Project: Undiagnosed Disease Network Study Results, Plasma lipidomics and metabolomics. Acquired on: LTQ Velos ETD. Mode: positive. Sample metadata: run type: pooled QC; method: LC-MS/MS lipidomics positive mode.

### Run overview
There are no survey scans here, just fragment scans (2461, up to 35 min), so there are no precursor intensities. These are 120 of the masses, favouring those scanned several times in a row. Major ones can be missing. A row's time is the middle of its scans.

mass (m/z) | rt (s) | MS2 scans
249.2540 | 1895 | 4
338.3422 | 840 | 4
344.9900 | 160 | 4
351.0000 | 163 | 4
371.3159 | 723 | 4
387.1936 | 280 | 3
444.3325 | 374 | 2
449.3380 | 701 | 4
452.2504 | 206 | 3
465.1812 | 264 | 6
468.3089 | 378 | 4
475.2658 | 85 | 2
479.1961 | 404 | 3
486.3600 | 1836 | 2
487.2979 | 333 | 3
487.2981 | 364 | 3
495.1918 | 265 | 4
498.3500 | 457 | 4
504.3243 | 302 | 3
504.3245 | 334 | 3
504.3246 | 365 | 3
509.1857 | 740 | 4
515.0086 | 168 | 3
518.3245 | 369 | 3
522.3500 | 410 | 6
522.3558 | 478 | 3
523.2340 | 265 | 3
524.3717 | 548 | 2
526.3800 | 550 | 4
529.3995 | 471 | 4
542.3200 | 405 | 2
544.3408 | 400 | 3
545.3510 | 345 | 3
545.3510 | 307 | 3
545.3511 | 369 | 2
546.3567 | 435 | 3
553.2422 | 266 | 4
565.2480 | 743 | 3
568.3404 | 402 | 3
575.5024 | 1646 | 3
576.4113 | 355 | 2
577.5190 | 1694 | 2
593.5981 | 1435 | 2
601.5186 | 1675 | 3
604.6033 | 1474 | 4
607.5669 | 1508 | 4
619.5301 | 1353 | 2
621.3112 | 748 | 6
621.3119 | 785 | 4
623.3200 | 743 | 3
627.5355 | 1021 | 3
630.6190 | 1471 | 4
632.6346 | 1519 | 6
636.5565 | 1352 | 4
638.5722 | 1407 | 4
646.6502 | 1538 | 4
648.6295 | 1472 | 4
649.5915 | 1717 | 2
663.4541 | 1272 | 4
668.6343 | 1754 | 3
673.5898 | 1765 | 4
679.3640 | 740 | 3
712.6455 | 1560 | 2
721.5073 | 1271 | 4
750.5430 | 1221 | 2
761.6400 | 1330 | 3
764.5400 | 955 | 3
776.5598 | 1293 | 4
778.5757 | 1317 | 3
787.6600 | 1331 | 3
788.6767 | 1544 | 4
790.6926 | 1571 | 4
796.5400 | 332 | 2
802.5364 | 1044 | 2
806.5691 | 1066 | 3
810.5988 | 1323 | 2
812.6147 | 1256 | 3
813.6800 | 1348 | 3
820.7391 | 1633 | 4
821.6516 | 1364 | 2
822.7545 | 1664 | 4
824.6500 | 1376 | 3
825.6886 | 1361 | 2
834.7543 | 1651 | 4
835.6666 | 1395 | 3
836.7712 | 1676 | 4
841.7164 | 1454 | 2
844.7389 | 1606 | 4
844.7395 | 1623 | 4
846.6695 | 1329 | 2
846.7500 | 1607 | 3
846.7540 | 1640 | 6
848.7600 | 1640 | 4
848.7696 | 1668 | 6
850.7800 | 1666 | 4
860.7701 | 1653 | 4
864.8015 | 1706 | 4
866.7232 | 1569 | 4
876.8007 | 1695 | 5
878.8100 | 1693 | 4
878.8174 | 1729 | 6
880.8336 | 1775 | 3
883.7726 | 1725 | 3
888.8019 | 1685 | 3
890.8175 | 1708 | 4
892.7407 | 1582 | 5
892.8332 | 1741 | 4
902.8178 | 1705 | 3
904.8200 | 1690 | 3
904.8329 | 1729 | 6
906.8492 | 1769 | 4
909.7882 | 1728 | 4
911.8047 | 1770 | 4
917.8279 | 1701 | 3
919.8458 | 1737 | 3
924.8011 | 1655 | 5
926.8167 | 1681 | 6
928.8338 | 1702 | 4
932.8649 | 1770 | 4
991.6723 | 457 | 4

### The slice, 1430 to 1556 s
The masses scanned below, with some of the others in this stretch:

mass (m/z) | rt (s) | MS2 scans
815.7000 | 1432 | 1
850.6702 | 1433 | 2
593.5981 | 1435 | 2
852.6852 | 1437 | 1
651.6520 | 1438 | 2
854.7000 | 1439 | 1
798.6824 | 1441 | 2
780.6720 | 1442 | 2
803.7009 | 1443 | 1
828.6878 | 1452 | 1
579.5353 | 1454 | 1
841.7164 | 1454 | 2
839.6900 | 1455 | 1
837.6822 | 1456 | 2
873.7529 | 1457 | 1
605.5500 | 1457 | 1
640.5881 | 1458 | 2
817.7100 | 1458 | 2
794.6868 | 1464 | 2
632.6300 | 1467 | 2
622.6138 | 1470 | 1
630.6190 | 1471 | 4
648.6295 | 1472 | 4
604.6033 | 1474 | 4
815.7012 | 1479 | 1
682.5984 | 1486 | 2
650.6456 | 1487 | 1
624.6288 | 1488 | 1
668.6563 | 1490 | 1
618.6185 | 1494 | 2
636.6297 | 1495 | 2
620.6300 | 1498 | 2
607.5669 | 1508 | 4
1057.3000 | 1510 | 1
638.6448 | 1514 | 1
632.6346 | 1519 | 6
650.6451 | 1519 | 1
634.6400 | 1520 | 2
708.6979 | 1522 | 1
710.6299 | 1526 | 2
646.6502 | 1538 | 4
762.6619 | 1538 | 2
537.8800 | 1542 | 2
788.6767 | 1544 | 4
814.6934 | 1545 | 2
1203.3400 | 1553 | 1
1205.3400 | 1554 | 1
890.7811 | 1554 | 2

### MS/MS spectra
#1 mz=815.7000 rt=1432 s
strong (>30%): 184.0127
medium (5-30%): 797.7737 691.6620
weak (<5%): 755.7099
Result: Ion formula probably C47H96N2O6P+. This scan alone may not settle the call. Confidence 0.70.

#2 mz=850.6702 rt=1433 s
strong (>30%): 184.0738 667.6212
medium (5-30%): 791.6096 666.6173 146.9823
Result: Fragments: 666.6173 C45H80NO2+, 184.0738 C5H15NO4P+. [M+H]+ of PC O-42:5, C50H92NO7P. Confidence 0.95.

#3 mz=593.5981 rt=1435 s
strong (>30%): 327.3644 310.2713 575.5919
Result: Ion formula probably C38H77N2O2+. This scan alone may not settle the call.

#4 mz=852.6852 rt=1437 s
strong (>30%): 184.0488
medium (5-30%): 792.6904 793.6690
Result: Ion formula probably C50H95NO7P+. This scan alone may not settle the call. Confidence 0.79.

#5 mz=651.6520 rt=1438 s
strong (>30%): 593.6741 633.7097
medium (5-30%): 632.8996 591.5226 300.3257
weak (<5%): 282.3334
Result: Reads as inorganic or metal-containing ion. This scan alone may not settle the call. Confidence 0.78.

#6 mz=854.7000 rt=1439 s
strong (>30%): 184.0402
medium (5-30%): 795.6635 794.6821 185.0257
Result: Ion formula probably C50H97NO7P+. This scan alone may not settle the call. Confidence 0.67.

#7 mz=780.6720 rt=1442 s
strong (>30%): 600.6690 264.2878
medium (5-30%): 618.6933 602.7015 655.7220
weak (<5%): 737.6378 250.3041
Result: Ion formula C47H90NO7+; adduct and structure open. This scan alone may not settle the call.

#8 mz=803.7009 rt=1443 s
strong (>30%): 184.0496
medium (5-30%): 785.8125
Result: C46H96N2O6P+; most likely C46H95N2O6P as [M+H]+. No structure assigned. This scan alone may not settle the call. Confidence 0.79.

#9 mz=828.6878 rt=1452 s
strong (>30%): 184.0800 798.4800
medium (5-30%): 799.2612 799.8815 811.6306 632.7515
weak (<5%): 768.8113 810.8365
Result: Ion formula probably C48H95NO7P+. This scan alone may not settle the call.

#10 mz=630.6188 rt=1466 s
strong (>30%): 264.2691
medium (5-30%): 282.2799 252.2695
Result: Fragments: 282.2799 C18H36NO+, 264.2691 C18H34N+. Level 3: Cer 18:1;O2/24:1 | C42H81NO3 | [M+H-H2O]+.

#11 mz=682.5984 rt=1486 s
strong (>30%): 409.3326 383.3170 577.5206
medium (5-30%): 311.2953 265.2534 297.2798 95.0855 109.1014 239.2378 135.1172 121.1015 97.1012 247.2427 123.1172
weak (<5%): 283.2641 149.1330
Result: Fragment formulas: 577.5206 C37H69O4+, 409.3326 C25H45O4+, 383.3170 C23H43O4+, 311.2953 C20H39O2+. C41H80NO6+; most likely C41H76O6 as [M+NH4]+. No structure assigned. Confidence 1.00. Likely class: Glycerolipids.

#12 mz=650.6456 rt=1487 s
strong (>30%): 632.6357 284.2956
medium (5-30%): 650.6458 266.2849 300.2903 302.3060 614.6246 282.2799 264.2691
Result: Peaks explained: 632.6357 C42H82NO2+, 284.2956 C18H38NO+, 266.2849 C18H36N+. Ion formula C42H84NO3+; adduct and structure open. Confidence 1.00. Likely class: Sphingolipids.

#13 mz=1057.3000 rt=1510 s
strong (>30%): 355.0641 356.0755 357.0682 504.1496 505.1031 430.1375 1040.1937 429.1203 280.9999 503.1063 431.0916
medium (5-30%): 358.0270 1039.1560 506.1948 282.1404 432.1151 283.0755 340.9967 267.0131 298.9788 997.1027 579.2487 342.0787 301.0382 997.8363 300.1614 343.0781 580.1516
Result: Reads as siloxane background ion. This scan alone may not settle the call. Confidence 0.93.

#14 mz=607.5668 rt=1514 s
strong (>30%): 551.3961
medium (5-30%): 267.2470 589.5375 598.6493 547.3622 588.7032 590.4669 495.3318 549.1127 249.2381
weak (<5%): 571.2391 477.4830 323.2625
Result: Ion formula C39H75O4+; adduct and structure open. This scan alone may not settle the call.

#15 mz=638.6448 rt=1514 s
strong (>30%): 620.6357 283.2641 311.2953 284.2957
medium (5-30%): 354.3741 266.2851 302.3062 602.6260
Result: Fragments: 620.6357 C41H82NO2+, 283.2641 C18H35O2+. Probably Cer 41:0;O2, C41H83NO3, as [M+H]+. Confidence 0.80.

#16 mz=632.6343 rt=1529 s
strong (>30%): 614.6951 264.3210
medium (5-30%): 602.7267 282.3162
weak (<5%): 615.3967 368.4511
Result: Ion formula probably C42H82NO2+. This scan alone may not settle the call. Much of the strong signal is not assigned to this ion.

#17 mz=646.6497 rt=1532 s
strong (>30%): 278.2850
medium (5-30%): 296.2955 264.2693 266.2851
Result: Assigned ions: 296.2955 C19H38NO+, 278.2850 C19H36N+, 266.2851 C18H36N+, 264.2693 C18H34N+. Ion formula C43H84NO2+; adduct and structure open. Confidence 0.99. Likely class: Sphingolipids.

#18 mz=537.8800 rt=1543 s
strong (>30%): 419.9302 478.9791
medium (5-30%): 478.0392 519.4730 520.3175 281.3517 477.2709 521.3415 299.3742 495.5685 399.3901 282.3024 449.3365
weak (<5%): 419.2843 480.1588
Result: Reads as inorganic or metal-containing ion. This scan alone may not settle the call. Confidence 0.78.

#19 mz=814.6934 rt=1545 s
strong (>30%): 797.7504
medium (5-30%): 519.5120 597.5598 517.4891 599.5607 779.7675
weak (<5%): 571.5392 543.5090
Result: Ion formula C51H92NO6+; adduct and structure open. This scan alone may not settle the call. Much of the strong signal is not assigned to this ion.

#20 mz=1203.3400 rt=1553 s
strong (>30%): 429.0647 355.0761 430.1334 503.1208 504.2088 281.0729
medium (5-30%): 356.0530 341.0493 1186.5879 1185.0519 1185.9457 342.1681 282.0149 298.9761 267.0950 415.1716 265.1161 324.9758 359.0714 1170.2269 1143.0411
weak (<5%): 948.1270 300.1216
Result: Reads as siloxane background ion. This scan alone may not settle the call. Confidence 0.93.

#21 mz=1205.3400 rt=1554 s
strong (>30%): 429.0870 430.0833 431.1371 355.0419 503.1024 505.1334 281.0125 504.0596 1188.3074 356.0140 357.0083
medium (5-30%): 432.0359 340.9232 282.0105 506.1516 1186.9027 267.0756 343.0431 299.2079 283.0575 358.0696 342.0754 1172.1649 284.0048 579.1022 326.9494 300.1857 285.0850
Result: Reads as siloxane background ion. This scan alone may not settle the call. Confidence 0.91.

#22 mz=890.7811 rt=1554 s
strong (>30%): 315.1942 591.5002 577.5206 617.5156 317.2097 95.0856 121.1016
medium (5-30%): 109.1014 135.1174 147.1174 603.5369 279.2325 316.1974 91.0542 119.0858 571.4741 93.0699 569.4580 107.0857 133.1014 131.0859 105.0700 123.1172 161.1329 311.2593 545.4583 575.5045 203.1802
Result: Assigned ions: 591.5002 C37H67O5+, 577.5206 C37H69O4+. Ion formula C55H104NO7+; adduct and structure open. Confidence 0.92. Likely class: Glycerolipids.

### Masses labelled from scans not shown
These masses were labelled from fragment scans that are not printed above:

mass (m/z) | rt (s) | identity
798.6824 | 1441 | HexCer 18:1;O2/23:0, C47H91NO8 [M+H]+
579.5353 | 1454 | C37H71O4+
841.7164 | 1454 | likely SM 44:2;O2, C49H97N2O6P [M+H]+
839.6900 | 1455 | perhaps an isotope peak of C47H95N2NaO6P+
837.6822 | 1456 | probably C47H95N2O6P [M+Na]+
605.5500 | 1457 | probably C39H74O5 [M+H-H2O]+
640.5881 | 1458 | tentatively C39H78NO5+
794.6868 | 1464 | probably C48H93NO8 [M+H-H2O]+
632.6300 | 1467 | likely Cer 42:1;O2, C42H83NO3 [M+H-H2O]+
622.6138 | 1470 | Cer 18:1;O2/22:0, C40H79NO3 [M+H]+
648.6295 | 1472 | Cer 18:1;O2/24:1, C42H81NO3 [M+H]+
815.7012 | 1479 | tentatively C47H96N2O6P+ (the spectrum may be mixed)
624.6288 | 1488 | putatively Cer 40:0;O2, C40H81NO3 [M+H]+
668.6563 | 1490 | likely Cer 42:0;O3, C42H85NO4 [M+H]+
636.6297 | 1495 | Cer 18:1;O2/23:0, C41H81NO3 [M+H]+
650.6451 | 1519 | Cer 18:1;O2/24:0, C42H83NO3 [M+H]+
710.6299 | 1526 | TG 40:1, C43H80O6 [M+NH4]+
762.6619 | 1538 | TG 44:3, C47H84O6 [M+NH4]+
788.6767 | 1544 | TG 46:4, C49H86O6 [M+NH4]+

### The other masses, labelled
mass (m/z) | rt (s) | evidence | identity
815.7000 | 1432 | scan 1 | tentatively C47H96N2O6P+
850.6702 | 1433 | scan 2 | PC O-42:5, C50H92NO7P [M+H]+
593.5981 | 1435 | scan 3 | tentatively C38H77N2O2+
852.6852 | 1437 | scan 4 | tentatively C50H95NO7P+
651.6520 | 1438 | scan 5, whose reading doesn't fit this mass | no label
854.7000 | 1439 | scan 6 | tentatively C50H97NO7P+
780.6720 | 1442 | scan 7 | probably C47H90NO7+
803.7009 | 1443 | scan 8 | probably C46H95N2O6P [M+H]+
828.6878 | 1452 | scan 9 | tentatively C48H95NO7P+
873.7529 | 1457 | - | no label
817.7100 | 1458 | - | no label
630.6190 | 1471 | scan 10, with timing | probably [M+H-H2O]+ of the molecule that gives 648.6295 (Cer 18:1;O2/24:1)
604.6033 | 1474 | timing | probably [M+H-H2O]+ of the molecule that gives 622.6138 (Cer 18:1;O2/22:0)
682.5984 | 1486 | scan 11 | probably C41H76O6 [M+NH4]+
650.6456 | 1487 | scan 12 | C42H84NO3+
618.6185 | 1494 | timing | probably [M+H-H2O]+ of the molecule that gives 636.6297 (Cer 18:1;O2/23:0)
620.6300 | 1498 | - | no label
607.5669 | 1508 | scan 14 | probably C39H75O4+
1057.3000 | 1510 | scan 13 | probably a siloxane background ion
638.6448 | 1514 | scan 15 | likely Cer 41:0;O2, C41H83NO3 [M+H]+
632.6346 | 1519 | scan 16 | tentatively C42H82NO2+ (the spectrum may be mixed)
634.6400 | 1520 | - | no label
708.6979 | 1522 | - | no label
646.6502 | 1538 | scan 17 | C43H84NO2+
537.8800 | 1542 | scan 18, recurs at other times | probably an inorganic or metal-containing ion (perhaps background, or a peak's tail)
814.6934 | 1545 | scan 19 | probably C51H92NO6+ (the spectrum may be mixed)
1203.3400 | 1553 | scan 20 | probably a siloxane background ion
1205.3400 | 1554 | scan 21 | probably a siloxane background ion
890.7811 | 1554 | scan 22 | C55H104NO7+

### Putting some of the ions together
- At 1470 s, 2 masses probably come from one molecule, Cer 18:1;O2/22:0 (C40H79NO3): 622.6138 [M+H]+ and 604.6033 [M+H-H2O]+.
- At 1472 s, 2 masses probably come from one molecule, Cer 18:1;O2/24:1 (C42H81NO3): 648.6295 [M+H]+ and 630.6190 [M+H-H2O]+.
- At 1495 s, 2 masses probably come from one molecule, Cer 18:1;O2/23:0 (C41H81NO3): 636.6297 [M+H]+ and 618.6185 [M+H-H2O]+.